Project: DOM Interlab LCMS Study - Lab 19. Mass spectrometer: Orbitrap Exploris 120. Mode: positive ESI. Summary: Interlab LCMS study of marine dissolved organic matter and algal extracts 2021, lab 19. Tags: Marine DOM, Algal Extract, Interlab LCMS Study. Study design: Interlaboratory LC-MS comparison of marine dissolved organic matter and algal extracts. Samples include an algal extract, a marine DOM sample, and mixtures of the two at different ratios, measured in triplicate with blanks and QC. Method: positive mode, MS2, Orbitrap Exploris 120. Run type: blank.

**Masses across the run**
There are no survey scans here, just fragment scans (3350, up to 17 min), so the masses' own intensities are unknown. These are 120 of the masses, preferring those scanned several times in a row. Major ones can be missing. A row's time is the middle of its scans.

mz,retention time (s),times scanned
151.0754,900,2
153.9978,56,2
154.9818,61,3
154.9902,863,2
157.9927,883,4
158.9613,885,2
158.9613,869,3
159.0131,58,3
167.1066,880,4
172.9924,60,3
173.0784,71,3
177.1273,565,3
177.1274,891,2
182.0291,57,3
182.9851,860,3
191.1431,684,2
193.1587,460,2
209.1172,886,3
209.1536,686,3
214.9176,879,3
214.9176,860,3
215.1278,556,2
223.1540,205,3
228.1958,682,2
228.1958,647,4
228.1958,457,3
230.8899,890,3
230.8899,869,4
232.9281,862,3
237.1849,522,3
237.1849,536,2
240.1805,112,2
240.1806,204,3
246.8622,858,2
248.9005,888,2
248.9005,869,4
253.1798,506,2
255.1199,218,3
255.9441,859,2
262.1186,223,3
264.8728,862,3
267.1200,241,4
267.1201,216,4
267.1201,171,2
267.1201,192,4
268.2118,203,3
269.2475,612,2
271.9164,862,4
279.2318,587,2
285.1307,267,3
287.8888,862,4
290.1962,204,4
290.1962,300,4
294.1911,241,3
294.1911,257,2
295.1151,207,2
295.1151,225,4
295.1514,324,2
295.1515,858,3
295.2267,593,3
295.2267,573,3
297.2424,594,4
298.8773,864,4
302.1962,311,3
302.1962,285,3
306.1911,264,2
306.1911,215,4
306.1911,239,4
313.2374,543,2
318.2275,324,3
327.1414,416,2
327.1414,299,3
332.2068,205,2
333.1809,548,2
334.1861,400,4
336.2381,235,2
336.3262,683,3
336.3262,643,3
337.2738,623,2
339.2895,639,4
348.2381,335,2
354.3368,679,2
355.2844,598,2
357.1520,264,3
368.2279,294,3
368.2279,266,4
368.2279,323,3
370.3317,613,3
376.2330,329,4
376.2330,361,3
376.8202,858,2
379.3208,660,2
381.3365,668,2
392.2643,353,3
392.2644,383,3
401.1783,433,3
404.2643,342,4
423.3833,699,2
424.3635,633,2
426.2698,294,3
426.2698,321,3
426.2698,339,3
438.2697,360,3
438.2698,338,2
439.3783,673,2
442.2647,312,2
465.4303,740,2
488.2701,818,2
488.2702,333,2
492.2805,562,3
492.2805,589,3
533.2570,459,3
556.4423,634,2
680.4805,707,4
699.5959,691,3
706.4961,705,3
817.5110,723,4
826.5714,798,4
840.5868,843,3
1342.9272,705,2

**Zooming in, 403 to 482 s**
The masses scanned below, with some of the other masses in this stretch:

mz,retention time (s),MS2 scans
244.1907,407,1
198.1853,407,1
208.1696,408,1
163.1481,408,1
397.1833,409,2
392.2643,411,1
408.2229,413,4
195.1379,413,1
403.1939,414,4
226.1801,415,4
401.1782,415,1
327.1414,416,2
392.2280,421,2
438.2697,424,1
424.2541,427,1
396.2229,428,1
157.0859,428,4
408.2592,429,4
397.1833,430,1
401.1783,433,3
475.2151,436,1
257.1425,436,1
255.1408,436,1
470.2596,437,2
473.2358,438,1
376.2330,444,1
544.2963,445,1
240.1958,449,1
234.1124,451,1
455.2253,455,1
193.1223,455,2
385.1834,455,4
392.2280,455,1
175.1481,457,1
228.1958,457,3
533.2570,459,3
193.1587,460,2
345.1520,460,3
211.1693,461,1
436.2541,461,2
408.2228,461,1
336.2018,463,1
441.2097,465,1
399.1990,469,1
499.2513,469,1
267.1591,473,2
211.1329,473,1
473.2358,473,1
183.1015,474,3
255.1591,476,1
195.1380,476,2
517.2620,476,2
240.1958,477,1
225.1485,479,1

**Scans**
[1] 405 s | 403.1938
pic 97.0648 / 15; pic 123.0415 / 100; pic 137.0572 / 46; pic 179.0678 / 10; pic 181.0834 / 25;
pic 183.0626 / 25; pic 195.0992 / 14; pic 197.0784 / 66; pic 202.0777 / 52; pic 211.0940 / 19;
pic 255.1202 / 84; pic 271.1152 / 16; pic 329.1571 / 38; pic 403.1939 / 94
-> Best ion formula, uncertain: C17H32NaO9+.
Fragment ions: 403.1939: C17H32NaO9+ precursor; 329.1571: C14H26NaO7+ (loss of C3H6O2); 271.1152: C11H20NaO6+ (loss of C6H12O3); 255.1202: C11H20NaO5+ (loss of C6H12O4); 211.0940: C9H16NaO4+ (loss of C8H16O5); 197.0784: C8H14NaO4+; 195.0992: C9H16NaO3+; 183.0626: C7H12NaO4+; 181.0834: C8H14NaO3+; 179.0678: C8H12NaO3+; 137.0572: C6H10NaO2+; 123.0415: C5H8NaO2+; 97.0648: C6H9O+

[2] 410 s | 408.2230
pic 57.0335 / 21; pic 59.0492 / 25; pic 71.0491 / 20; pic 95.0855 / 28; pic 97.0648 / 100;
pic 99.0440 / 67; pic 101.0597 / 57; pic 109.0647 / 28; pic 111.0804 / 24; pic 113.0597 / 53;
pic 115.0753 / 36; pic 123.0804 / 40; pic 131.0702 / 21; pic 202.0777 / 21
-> Ion C18H34NO9+, likely [M+NH4]+ of C18H30O9; structure open.
Fragment ions: 131.0702: C6H11O3+; 115.0753: C6H11O2+; 113.0597: C6H9O2+; 111.0804: C7H11O+; 109.0647: C7H9O+; 101.0597: C5H9O2+; 99.0440: C5H7O2+; 97.0648: C6H9O+; 95.0855: C7H11+; 71.0491: C4H7O+; 59.0492: C3H7O+; 57.0335: C3H5O+

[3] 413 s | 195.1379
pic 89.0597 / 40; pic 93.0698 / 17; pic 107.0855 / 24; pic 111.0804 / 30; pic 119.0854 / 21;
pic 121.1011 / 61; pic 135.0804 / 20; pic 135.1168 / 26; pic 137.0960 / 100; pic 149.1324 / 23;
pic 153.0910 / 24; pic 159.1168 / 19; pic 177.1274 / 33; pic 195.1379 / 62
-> The ion is C12H19O2+.
Fragment ions: 195.1379: C12H19O2+ precursor; 177.1274: C12H17O+ (loss of H2O); 159.1168: C12H15+ (loss of 2 H2O); 153.0910: C9H13O2+ (loss of C3H6); 149.1324: C11H17+ (loss of CH2O2); 135.1168: C10H15+ (loss of C2H4O2); 135.0804: C9H11O+ (loss of C3H8O); 119.0854: C9H11+ (loss of C3H8O2); 111.0804: C7H11O+ (loss of C5H8O); 107.0855: C8H11+ (loss of C4H8O2); 93.0698: C7H9+ (loss of C5H10O2)

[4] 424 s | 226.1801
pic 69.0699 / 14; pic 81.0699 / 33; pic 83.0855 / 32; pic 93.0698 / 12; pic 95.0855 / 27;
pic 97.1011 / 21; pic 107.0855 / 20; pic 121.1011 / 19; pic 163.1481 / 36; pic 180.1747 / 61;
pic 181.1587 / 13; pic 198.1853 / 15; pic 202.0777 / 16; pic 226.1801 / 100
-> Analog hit: FA 13:1;O2 | [M+H-H2O]+ | delta -0.9840 | +HN -O. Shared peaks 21, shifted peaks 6. Ion formula C13H24NO2+. Most simply O replaced by NH (such as acid to amide), position undetermined. Treat the relationship as a lead only.
Fragment ions: 226.1801: C13H24NO2+ precursor; 181.1587: C12H21O+ (loss of CH3NO); 180.1747: C12H22N+ (loss of CH2O2); 163.1481: C12H19+ (loss of CH5NO2); 107.0855: C8H11+ (loss of C5H13NO2); 97.1011: C7H13+ (loss of C6H11NO2); 95.0855: C7H11+ (loss of C6H13NO2); 93.0698: C7H9+ (loss of C6H15NO2); 83.0855: C6H11+ (loss of C7H13NO2); 81.0699: C6H9+ (loss of C7H15NO2); 69.0699: C5H9+ (loss of C8H15NO2)

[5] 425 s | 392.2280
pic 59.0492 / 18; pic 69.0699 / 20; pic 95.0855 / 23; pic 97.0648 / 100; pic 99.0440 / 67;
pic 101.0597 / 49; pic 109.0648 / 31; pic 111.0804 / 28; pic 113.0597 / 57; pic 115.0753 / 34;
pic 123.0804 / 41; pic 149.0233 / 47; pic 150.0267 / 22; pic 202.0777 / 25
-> Ion C18H34NO8+, likely [M+NH4]+ of C18H30O8; structure open.
Possible structures for C18H30O8 [M+NH4]+ (probability): CC(OCC1CO1)C(OCC1CO1)C(OCC1CO1)C(C)OCC1CO1: 0.07; C(OCC(COCC1CO1)C(COCC1CO1)COCC1CO1)C1CO1: 0.04; other: 0.89
Fragment ions: 149.0233: C8H5O3+; 115.0753: C6H11O2+; 113.0597: C6H9O2+; 111.0804: C7H11O+; 109.0648: C7H9O+; 101.0597: C5H9O2+; 99.0440: C5H7O2+; 97.0648: C6H9O+; 95.0855: C7H11+; 69.0699: C5H9+; 59.0492: C3H7O+

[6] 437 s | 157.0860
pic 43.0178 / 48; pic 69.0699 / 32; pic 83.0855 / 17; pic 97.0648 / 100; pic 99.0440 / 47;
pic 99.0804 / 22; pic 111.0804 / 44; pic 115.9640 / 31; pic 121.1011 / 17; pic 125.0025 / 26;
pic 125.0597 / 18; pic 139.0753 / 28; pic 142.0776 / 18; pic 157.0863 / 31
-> The ion is C8H13O3+.
Fragment ions: 157.0863: C8H13O3+ precursor; 139.0753: C8H11O2+ (loss of H2O); 125.0597: C7H9O2+ (loss of CH4O); 111.0804: C7H11O+ (loss of CH2O2); 99.0804: C6H11O+ (loss of C2H2O2); 99.0440: C5H7O2+ (loss of C3H6O); 97.0648: C6H9O+ (loss of C2H4O2); 83.0855: C6H11+ (loss of C2H2O3); 69.0699: C5H9+ (loss of C3H4O3); 43.0178: C2H3O+ (loss of C6H10O2)

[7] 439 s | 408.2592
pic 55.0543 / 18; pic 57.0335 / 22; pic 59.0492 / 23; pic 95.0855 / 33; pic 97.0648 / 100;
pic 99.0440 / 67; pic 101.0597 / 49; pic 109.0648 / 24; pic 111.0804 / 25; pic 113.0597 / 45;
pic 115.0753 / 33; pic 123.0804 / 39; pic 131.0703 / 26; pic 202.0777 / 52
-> Ion C19H38NO8+, likely [M+NH4]+ of C19H34O8; structure open.
Fragment ions: 131.0703: C6H11O3+; 115.0753: C6H11O2+; 113.0597: C6H9O2+; 111.0804: C7H11O+; 109.0648: C7H9O+; 101.0597: C5H9O2+; 99.0440: C5H7O2+; 97.0648: C6H9O+; 95.0855: C7H11+; 59.0492: C3H7O+; 57.0335: C3H5O+; 55.0543: C4H7+

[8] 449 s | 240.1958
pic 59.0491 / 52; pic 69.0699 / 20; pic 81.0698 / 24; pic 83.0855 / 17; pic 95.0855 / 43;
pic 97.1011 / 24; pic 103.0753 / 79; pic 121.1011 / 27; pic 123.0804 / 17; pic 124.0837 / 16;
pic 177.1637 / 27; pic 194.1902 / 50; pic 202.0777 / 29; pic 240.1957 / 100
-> Best ion formula, uncertain: C14H26NO2+.
Fragment ions: 240.1957: C14H26NO2+ precursor; 194.1902: C13H24N+ (loss of CH2O2); 177.1637: C13H21+ (loss of CH5NO2); 103.0753: C5H11O2+ (loss of C9H15N); 97.1011: C7H13+ (loss of C7H13NO2); 95.0855: C7H11+ (loss of C7H15NO2); 83.0855: C6H11+ (loss of C8H15NO2); 81.0698: C6H9+ (loss of C8H17NO2); 69.0699: C5H9+ (loss of C9H17NO2); 59.0491: C3H7O+ (loss of C11H19NO)

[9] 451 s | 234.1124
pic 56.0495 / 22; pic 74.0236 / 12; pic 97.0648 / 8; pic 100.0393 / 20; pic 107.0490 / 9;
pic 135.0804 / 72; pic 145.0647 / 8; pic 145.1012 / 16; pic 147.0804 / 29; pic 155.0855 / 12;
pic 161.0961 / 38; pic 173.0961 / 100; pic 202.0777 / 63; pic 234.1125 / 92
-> Ion C13H16NO3+, likely [M+H]+ of C13H15NO3; structure open. Class: Phenol ethers.
Fragment ions: 234.1125: C13H16NO3+ precursor; 173.0961: C12H13O+ (loss of CH3NO2); 161.0961: C11H13O+ (loss of C2H3NO2); 155.0855: C12H11+ (loss of CH5NO3); 147.0804: C10H11O+ (loss of C3H5NO2); 145.1012: C11H13+ (loss of C2H3NO3); 145.0647: C10H9O+ (loss of C3H7NO2); 135.0804: C9H11O+ (loss of C4H5NO2); 107.0490: C7H7O+ (loss of C6H9NO2); 100.0393: C4H6NO2+ (loss of C9H10O); 97.0648: C6H9O+ (loss of C7H7NO2); 74.0236: C2H4NO2+ (loss of C11H12O); 56.0495: C3H6N+ (loss of C10H10O3)

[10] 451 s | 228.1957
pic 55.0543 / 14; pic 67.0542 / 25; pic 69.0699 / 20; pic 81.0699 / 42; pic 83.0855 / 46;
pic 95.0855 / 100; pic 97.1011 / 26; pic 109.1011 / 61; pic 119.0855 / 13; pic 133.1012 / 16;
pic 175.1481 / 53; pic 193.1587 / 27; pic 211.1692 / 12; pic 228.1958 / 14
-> The ion is C13H26NO2+. Class: Fatty Acyls.
Fragment ions: 228.1958: C13H26NO2+ precursor; 211.1692: C13H23O2+ (loss of NH3); 193.1587: C13H21O+ (loss of H2O + NH3); 175.1481: C13H19+ (loss of 2 H2O + NH3); 133.1012: C10H13+; 119.0855: C9H11+; 109.1011: C8H13+ (loss of C5H13NO2); 97.1011: C7H13+ (loss of C6H13NO2); 95.0855: C7H11+ (loss of C6H15NO2); 83.0855: C6H11+ (loss of C7H15NO2); 81.0699: C6H9+ (loss of C7H17NO2); 69.0699: C5H9+ (loss of C8H17NO2); 67.0542: C5H7+ (loss of C8H19NO2); 55.0543: C4H7+ (loss of C9H19NO2)

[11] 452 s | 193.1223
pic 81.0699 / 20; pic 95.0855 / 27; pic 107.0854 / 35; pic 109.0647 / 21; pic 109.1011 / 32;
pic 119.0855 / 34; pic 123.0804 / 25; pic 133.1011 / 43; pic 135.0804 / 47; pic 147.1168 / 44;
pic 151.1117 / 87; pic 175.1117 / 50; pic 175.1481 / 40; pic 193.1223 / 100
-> The ion is C12H17O2+.
Fragment ions: 193.1223: C12H17O2+ precursor; 175.1117: C12H15O+ (loss of H2O); 151.1117: C10H15O+ (loss of C2H2O); 147.1168: C11H15+ (loss of CH2O2); 135.0804: C9H11O+ (loss of C3H6O); 133.1011: C10H13+ (loss of C2H4O2); 119.0855: C9H11+ (loss of C3H6O2); 109.1011: C8H13+ (loss of C4H4O2); 109.0647: C7H9O+ (loss of C5H8O); 107.0854: C8H11+ (loss of C4H6O2); 95.0855: C7H11+ (loss of C5H6O2); 81.0699: C6H9+ (loss of C6H8O2)

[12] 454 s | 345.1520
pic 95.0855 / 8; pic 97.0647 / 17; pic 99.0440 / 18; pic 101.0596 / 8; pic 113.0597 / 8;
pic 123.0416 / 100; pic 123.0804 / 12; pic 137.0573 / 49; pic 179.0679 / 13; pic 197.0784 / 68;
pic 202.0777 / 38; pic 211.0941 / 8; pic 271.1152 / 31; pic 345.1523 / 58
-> Ion C14H26NaO8+, likely [M+Na]+ of C14H26O8; structure open.
Fragment ions: 345.1523: C14H26NaO8+ precursor; 271.1152: C11H20NaO6+ (loss of C3H6O2); 211.0941: C9H16NaO4+ (loss of C5H10O4); 197.0784: C8H14NaO4+ (loss of C6H12O4); 179.0679: C8H12NaO3+ (loss of C6H14O5); 137.0573: C6H10NaO2+; 123.0416: C5H8NaO2+; 113.0597: C6H9O2+; 101.0596: C5H9O2+; 99.0440: C5H7O2+; 97.0647: C6H9O+; 95.0855: C7H11+

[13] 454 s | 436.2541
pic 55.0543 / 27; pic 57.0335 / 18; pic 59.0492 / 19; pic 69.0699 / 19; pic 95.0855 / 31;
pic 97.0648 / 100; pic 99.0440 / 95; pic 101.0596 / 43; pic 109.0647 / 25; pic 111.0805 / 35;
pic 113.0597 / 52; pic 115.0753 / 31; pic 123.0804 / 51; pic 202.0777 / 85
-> Ion C20H38NO9+, likely [M+NH4]+ of C20H34O9; structure open.
Fragment ions: 115.0753: C6H11O2+; 113.0597: C6H9O2+; 111.0805: C7H11O+; 109.0647: C7H9O+; 101.0596: C5H9O2+; 99.0440: C5H7O2+; 97.0648: C6H9O+; 95.0855: C7H11+; 69.0699: C5H9+; 59.0492: C3H7O+; 57.0335: C3H5O+; 55.0543: C4H7+

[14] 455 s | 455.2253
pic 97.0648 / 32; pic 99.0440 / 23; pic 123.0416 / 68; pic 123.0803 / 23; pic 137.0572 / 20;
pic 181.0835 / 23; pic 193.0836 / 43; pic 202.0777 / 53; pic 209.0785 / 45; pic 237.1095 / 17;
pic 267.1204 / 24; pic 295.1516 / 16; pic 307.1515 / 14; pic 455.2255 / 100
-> Ion C21H36NaO9+, likely [M+Na]+ of C21H36O9; structure open.
Fragment ions: 455.2255: C21H36NaO9+ precursor; 307.1515: C15H24NaO5+ (loss of C6H12O4); 295.1516: C14H24NaO5+ (loss of C7H12O4); 267.1204: C12H20NaO5+ (loss of C9H16O4); 237.1095: C11H18NaO4+; 209.0785: C9H14NaO4+; 193.0836: C9H14NaO3+; 181.0835: C8H14NaO3+; 137.0572: C6H10NaO2+; 123.0416: C5H8NaO2+; 99.0440: C5H7O2+; 97.0648: C6H9O+

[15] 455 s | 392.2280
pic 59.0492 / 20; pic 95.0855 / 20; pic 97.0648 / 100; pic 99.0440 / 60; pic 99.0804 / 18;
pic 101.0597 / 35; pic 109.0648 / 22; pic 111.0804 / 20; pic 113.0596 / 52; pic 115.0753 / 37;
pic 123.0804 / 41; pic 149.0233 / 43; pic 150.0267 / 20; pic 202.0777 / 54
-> Ion C18H34NO8+, likely [M+NH4]+ of C18H30O8; structure open.
Fragment ions: 149.0233: C8H5O3+; 115.0753: C6H11O2+; 113.0596: C6H9O2+; 111.0804: C7H11O+; 109.0648: C7H9O+; 101.0597: C5H9O2+; 99.0804: C6H11O+; 99.0440: C5H7O2+; 97.0648: C6H9O+; 95.0855: C7H11+; 59.0492: C3H7O+

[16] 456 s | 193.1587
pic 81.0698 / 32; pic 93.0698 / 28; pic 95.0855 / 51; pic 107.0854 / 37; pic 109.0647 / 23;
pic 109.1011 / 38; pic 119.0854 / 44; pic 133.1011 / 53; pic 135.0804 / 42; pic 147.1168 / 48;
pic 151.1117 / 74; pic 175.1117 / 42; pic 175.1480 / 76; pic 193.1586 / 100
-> The ion is C13H21O+. May be an in-source fragment.
Fragment ions: 193.1586: C13H21O+ precursor; 175.1480: C13H19+ (loss of H2O); 151.1117: C10H15O+ (loss of C3H6); 147.1168: C11H15+ (loss of C2H6O); 135.0804: C9H11O+ (loss of C4H10); 133.1011: C10H13+ (loss of C3H8O); 119.0854: C9H11+ (loss of C4H10O); 109.1011: C8H13+ (loss of C5H8O); 109.0647: C7H9O+ (loss of C6H12); 107.0854: C8H11+ (loss of C5H10O); 95.0855: C7H11+ (loss of C6H10O); 93.0698: C7H9+ (loss of C6H12O); 81.0698: C6H9+ (loss of C7H12O)

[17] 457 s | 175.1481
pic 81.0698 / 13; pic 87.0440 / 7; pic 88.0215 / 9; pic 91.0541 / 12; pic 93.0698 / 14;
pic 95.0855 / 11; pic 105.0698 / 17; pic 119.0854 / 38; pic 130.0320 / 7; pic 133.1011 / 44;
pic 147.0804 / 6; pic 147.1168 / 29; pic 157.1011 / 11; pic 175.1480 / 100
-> The ion is C13H19+.
Possible structures for C13H20O [M+H-H2O]+ (probability): 2,5,5-trimethyl-1,3,6,7-tetrahydronaphthalen-2-ol, CC1(O)CC=C2C(=CCCC2(C)C)C1: 0.12; CC1=CC2=CC(O)CC(C)(C)C2CC1 (in silico): 0.03; other: 0.85
Fragment ions: 175.1480: C13H19+ precursor; 147.1168: C11H15+ (loss of C2H4); 133.1011: C10H13+ (loss of C3H6); 119.0854: C9H11+ (loss of C4H8); 105.0698: C8H9+ (loss of C5H10); 95.0855: C7H11+ (loss of C6H8); 93.0698: C7H9+ (loss of C6H10); 91.0541: C7H7+ (loss of C6H12); 81.0698: C6H9+ (loss of C7H10)

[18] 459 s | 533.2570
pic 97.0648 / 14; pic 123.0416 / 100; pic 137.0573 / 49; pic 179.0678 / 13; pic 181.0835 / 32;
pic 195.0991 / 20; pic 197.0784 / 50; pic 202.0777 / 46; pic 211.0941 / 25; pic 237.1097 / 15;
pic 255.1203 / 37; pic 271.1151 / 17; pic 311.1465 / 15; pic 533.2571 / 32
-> Low-mass fragments fit 97.0648 C6H9O+. Formula candidates: C23H42NaO12+, score 0.46.

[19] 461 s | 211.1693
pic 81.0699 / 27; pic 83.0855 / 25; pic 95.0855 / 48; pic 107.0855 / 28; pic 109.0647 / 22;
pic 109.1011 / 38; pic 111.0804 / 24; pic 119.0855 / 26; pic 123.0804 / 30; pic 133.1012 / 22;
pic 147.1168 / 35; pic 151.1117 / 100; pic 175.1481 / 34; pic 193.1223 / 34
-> Neutral losses: 2 H2O to 175.1481. Low-mass fragments fit 151.1117 C10H15O+, 111.0804 C7H11O+, 109.1011 C8H13+, 109.0647 C7H9O+, 107.0855 C8H11+, 95.0855 C7H11+, 83.0855 C6H11+, 81.0699 C6H9+.

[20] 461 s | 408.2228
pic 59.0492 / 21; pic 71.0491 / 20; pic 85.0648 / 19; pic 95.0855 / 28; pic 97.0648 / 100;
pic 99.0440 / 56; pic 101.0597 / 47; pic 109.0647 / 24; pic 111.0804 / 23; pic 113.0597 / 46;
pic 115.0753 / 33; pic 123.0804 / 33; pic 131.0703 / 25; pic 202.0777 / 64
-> Ion C18H34NO9+, likely [M+NH4]+ of C18H30O9; structure open.
Fragment ions: 131.0703: C6H11O3+; 115.0753: C6H11O2+; 113.0597: C6H9O2+; 111.0804: C7H11O+; 109.0647: C7H9O+; 101.0597: C5H9O2+; 99.0440: C5H7O2+; 97.0648: C6H9O+; 95.0855: C7H11+; 85.0648: C5H9O+; 71.0491: C4H7O+; 59.0492: C3H7O+

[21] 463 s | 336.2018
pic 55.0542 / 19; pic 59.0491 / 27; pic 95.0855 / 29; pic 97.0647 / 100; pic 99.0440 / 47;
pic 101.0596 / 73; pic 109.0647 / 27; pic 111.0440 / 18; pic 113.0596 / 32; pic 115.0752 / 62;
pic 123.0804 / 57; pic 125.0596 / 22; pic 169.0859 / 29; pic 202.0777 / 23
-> Ion C15H30NO7+, likely [M+NH4]+ of C15H26O7; structure open.
Fragment ions: 169.0859: C9H13O3+; 125.0596: C7H9O2+; 115.0752: C6H11O2+; 113.0596: C6H9O2+; 111.0440: C6H7O2+; 109.0647: C7H9O+; 101.0596: C5H9O2+; 99.0440: C5H7O2+; 97.0647: C6H9O+; 95.0855: C7H11+; 59.0491: C3H7O+; 55.0542: C4H7+

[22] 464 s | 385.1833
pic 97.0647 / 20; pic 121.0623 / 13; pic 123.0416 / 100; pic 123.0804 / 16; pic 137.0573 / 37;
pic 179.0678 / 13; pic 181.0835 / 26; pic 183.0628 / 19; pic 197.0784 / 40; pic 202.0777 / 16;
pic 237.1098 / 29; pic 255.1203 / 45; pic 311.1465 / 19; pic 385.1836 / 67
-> Best ion formula, uncertain: C17H30NaO8+.
Fragment ions: 385.1836: C17H30NaO8+ precursor; 311.1465: C14H24NaO6+ (loss of C3H6O2); 255.1203: C11H20NaO5+ (loss of C6H10O3); 237.1098: C11H18NaO4+ (loss of C6H12O4); 197.0784: C8H14NaO4+ (loss of C9H16O4); 183.0628: C7H12NaO4+; 181.0835: C8H14NaO3+; 179.0678: C8H12NaO3+; 137.0573: C6H10NaO2+; 123.0416: C5H8NaO2+; 121.0623: C6H10NaO+; 97.0647: C6H9O+

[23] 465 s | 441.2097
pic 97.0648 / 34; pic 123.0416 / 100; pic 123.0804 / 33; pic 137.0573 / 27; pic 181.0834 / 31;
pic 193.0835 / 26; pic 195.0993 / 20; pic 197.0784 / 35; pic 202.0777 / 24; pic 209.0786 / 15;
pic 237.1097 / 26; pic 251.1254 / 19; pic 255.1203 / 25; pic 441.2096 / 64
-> Ion C20H34NaO9+, likely [M+Na]+ of C20H34O9; structure open.
Fragment ions: 441.2096: C20H34NaO9+ precursor; 255.1203: C11H20NaO5+ (loss of C9H14O4); 251.1254: C12H20NaO4+ (loss of C8H14O5); 237.1097: C11H18NaO4+; 209.0786: C9H14NaO4+; 197.0784: C8H14NaO4+; 195.0993: C9H16NaO3+; 193.0835: C9H14NaO3+; 181.0834: C8H14NaO3+; 137.0573: C6H10NaO2+; 123.0416: C5H8NaO2+; 97.0648: C6H9O+

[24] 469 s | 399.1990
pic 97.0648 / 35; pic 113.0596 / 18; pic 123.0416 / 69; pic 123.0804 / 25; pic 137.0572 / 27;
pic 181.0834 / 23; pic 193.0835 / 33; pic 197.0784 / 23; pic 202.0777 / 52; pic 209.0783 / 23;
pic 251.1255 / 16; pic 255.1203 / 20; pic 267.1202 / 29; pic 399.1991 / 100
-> Ion C18H32NaO8+, likely [M+Na]+ of C18H32O8; structure open.
Fragment ions: 399.1991: C18H32NaO8+ precursor; 267.1202: C12H20NaO5+ (loss of C6H12O3); 255.1203: C11H20NaO5+ (loss of C7H12O3); 251.1255: C12H20NaO4+ (loss of C6H12O4); 209.0783: C9H14NaO4+ (loss of C9H18O4); 197.0784: C8H14NaO4+; 193.0835: C9H14NaO3+; 181.0834: C8H14NaO3+; 137.0572: C6H10NaO2+; 123.0416: C5H8NaO2+; 113.0596: C6H9O2+; 97.0648: C6H9O+

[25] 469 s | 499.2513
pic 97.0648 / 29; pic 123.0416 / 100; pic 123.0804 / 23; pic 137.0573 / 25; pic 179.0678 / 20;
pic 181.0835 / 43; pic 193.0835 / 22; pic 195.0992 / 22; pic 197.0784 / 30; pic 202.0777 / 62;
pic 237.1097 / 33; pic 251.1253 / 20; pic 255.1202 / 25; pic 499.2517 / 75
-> Ion C23H40NaO10+, likely [M+Na]+ of C23H40O10; structure open.
Fragment ions: 499.2517: C23H40NaO10+ precursor; 255.1202: C11H20NaO5+; 251.1253: C12H20NaO4+; 237.1097: C11H18NaO4+; 197.0784: C8H14NaO4+; 195.0992: C9H16NaO3+; 193.0835: C9H14NaO3+; 181.0835: C8H14NaO3+; 179.0678: C8H12NaO3+; 137.0573: C6H10NaO2+; 123.0416: C5H8NaO2+; 97.0648: C6H9O+

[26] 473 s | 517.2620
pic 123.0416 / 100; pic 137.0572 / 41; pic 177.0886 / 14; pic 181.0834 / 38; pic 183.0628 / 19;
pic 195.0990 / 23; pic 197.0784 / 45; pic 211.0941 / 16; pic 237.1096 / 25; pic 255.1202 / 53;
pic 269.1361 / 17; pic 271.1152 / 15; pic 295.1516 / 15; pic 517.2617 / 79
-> Best ion formula, uncertain: C23H42NaO11+. Another ion of the same compound would help confirm this.
Fragment ions: 517.2617: C23H42NaO11+ precursor; 295.1516: C14H24NaO5+; 271.1152: C11H20NaO6+; 269.1361: C12H22NaO5+; 255.1202: C11H20NaO5+; 237.1096: C11H18NaO4+; 211.0941: C9H16NaO4+; 197.0784: C8H14NaO4+; 195.0990: C9H16NaO3+; 183.0628: C7H12NaO4+; 181.0834: C8H14NaO3+; 177.0886: C9H14NaO2+; 137.0572: C6H10NaO2+; 123.0416: C5H8NaO2+

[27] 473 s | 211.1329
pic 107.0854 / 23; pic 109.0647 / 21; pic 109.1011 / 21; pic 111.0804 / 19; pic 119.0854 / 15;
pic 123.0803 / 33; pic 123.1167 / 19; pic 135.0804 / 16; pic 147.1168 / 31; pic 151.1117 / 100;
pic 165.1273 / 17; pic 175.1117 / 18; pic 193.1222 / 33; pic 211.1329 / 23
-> Ion C12H19O3+, likely [M+H]+ of C12H18O3; structure open.
Fragment ions: 211.1329: C12H19O3+ precursor; 193.1222: C12H17O2+ (loss of H2O); 175.1117: C12H15O+ (loss of 2 H2O); 165.1273: C11H17O+ (loss of CH2O2); 151.1117: C10H15O+ (loss of C2H4O2); 147.1168: C11H15+ (loss of CH2O2 + H2O); 135.0804: C9H11O+ (loss of C3H8O2); 119.0854: C9H11+ (loss of C3H8O3); 111.0804: C7H11O+ (loss of C5H8O2); 109.1011: C8H13+ (loss of C4H6O3); 109.0647: C7H9O+ (loss of C5H10O2); 107.0854: C8H11+ (loss of C4H8O3)

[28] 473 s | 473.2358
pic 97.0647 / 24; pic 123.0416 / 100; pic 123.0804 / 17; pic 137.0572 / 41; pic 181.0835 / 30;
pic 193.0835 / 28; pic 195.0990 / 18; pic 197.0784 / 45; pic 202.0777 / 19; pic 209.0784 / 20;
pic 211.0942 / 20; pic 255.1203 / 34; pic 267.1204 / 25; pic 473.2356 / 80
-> Low-mass fragments fit 97.0647 C6H9O+. Formula candidates: C21H38NaO10+, score 0.34.

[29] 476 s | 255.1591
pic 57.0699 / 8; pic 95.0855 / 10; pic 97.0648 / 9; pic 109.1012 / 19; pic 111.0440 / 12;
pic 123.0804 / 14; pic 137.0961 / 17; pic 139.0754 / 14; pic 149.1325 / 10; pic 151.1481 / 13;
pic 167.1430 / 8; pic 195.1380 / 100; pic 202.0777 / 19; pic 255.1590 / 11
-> The ion is C14H23O4+.
Fragment ions: 255.1590: C14H23O4+ precursor; 195.1380: C12H19O2+ (loss of C2H4O2); 167.1430: C11H19O+ (loss of C3H4O3); 151.1481: C11H19+ (loss of C3H4O4); 149.1325: C11H17+ (loss of C3H6O4); 139.0754: C8H11O2+ (loss of C6H12O2); 111.0440: C6H7O2+ (loss of C8H16O2); 109.1012: C8H13+ (loss of C6H10O4); 97.0648: C6H9O+ (loss of C8H14O3); 95.0855: C7H11+ (loss of C7H12O4); 57.0699: C4H9+ (loss of C10H14O4)

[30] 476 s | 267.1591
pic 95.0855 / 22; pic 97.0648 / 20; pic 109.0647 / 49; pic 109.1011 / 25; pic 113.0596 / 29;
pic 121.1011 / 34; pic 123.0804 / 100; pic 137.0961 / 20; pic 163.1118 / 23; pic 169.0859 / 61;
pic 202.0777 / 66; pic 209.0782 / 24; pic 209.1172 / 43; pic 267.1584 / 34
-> Ion C15H23O4+, likely [M+H]+ of C15H22O4; structure open.
Fragment ions: 267.1584: C15H23O4+ precursor; 209.1172: C12H17O3+ (loss of C3H6O); 169.0859: C9H13O3+ (loss of C6H10O); 163.1118: C11H15O+ (loss of C4H8O3); 113.0596: C6H9O2+ (loss of C9H14O2); 109.1011: C8H13+ (loss of C7H10O4); 109.0647: C7H9O+ (loss of C8H14O3); 97.0648: C6H9O+ (loss of C9H14O3); 95.0855: C7H11+ (loss of C8H12O4)

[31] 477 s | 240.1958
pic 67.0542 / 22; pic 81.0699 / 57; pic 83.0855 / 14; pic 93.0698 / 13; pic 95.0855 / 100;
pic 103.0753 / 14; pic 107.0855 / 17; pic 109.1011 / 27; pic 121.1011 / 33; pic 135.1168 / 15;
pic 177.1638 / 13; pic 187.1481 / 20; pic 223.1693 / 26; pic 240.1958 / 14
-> The ion is C14H26NO2+.
Fragment ions: 240.1958: C14H26NO2+ precursor; 223.1693: C14H23O2+ (loss of NH3); 187.1481: C14H19+ (loss of 2 H2O + NH3); 177.1638: C13H21+ (loss of CH5NO2); 135.1168: C10H15+ (loss of C4H11NO2); 109.1011: C8H13+ (loss of C6H13NO2); 107.0855: C8H11+ (loss of C6H15NO2); 103.0753: C5H11O2+ (loss of C9H15N); 95.0855: C7H11+ (loss of C7H15NO2); 93.0698: C7H9+ (loss of C7H17NO2); 83.0855: C6H11+ (loss of C8H15NO2); 81.0699: C6H9+ (loss of C8H17NO2); 67.0542: C5H7+ (loss of C9H19NO2)

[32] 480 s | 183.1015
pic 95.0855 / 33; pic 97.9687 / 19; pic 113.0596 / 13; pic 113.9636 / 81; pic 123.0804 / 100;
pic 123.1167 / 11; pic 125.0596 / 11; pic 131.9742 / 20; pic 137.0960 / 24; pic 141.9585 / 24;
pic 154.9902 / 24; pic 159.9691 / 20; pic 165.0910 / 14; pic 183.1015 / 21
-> Ion C10H15O3+, likely [M+H]+ of C10H14O3; structure open.
Fragment ions: 183.1015: C10H15O3+ precursor; 165.0910: C10H13O2+ (loss of H2O); 125.0596: C7H9O2+ (loss of C3H6O); 113.0596: C6H9O2+ (loss of C4H6O); 95.0855: C7H11+ (loss of C3H4O3)

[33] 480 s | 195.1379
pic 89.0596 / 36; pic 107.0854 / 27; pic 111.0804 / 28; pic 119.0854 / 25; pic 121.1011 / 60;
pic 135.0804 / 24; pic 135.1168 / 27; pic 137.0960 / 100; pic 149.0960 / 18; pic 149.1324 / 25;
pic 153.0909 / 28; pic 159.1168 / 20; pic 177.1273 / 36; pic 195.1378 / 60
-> Ion C12H19O2+, likely [M+H]+ of C12H18O2; structure open.
Fragment ions: 195.1378: C12H19O2+ precursor; 177.1273: C12H17O+ (loss of H2O); 159.1168: C12H15+ (loss of 2 H2O); 153.0909: C9H13O2+ (loss of C3H6); 149.1324: C11H17+ (loss of CH2O2); 149.0960: C10H13O+ (loss of C2H6O); 135.1168: C10H15+ (loss of C2H4O2); 135.0804: C9H11O+ (loss of C3H8O); 119.0854: C9H11+ (loss of C3H8O2); 111.0804: C7H11O+ (loss of C5H8O); 107.0854: C8H11+ (loss of C4H8O2)

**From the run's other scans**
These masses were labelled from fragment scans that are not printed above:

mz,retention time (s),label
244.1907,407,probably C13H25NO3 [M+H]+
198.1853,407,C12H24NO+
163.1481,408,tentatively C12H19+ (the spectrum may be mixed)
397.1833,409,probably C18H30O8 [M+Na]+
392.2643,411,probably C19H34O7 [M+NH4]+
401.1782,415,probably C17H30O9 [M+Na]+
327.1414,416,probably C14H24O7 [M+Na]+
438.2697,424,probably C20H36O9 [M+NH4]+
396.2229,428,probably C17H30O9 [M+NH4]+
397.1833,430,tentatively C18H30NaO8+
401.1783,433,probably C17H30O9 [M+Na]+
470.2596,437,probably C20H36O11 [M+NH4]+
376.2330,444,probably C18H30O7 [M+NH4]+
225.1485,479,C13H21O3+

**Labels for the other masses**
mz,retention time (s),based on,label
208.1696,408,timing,probably [M+H-2H2O]+ of the molecule that gives 244.1907 (C13H25NO3)
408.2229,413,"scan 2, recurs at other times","probably C18H30O9 [M+NH4]+ (perhaps background, or a peak's tail)"
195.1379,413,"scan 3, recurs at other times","C12H19O2+ (perhaps background, or a peak's tail)"
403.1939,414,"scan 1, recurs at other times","tentatively C17H32NaO9+ (perhaps background, or a peak's tail)"
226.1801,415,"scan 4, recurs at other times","C13H24NO2+ (perhaps background, or a peak's tail)"
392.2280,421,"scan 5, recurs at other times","probably C18H30O8 [M+NH4]+ (perhaps background, or a peak's tail)"
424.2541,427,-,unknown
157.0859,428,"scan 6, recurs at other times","C8H13O3+ (perhaps background, or a peak's tail)"
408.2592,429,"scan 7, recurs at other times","probably C19H34O8 [M+NH4]+ (perhaps background, or a peak's tail)"
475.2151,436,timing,probably [M+Na]+ of the molecule that gives 470.2596 (C20H36O11)
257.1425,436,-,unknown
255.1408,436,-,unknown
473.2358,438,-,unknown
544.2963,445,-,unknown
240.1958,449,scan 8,tentatively C14H26NO2+
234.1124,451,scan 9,probably C13H15NO3 [M+H]+
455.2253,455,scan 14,probably C21H36O9 [M+Na]+
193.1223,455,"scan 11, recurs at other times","C12H17O2+ (perhaps background, or a peak's tail)"
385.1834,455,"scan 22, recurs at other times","tentatively C17H30NaO8+ (perhaps background, or a peak's tail)"
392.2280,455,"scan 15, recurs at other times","probably C18H30O8 [M+NH4]+ (perhaps background, or a peak's tail)"
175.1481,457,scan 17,C13H19+
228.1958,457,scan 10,C13H26NO2+
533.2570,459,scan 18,unknown
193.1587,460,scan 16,C13H21O+
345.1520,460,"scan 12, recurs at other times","probably C14H26O8 [M+Na]+ (perhaps background, or a peak's tail)"
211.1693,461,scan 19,unknown
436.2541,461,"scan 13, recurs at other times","probably C20H34O9 [M+NH4]+ (perhaps background, or a peak's tail)"
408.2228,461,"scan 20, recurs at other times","probably C18H30O9 [M+NH4]+ (perhaps background, or a peak's tail)"
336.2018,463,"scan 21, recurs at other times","probably C15H26O7 [M+NH4]+ (perhaps background, or a peak's tail)"
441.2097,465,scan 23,probably C20H34O9 [M+Na]+
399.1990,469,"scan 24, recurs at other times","probably C18H32O8 [M+Na]+ (perhaps background, or a peak's tail)"
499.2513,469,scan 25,probably C23H40O10 [M+Na]+
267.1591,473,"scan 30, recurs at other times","probably C15H22O4 [M+H]+ (perhaps background, or a peak's tail)"
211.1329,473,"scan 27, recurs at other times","probably C12H18O3 [M+H]+ (perhaps background, or a peak's tail)"
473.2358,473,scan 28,unknown
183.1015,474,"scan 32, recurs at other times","probably C10H14O3 [M+H]+ (perhaps background, or a peak's tail)"
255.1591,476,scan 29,C14H23O4+
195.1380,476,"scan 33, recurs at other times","probably C12H18O2 [M+H]+ (perhaps background, or a peak's tail)"
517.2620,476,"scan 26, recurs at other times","tentatively C23H42NaO11+ (perhaps background, or a peak's tail)"
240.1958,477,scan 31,C14H26NO2+

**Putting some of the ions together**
- At 407 s, 2 masses probably come from one molecule, C13H25NO3: 244.1907 [M+H]+ and 208.1696 [M+H-2H2O]+.
- At 437 s, 2 masses probably come from one molecule, C20H36O11: 470.2596 [M+NH4]+ and 475.2151 [M+Na]+.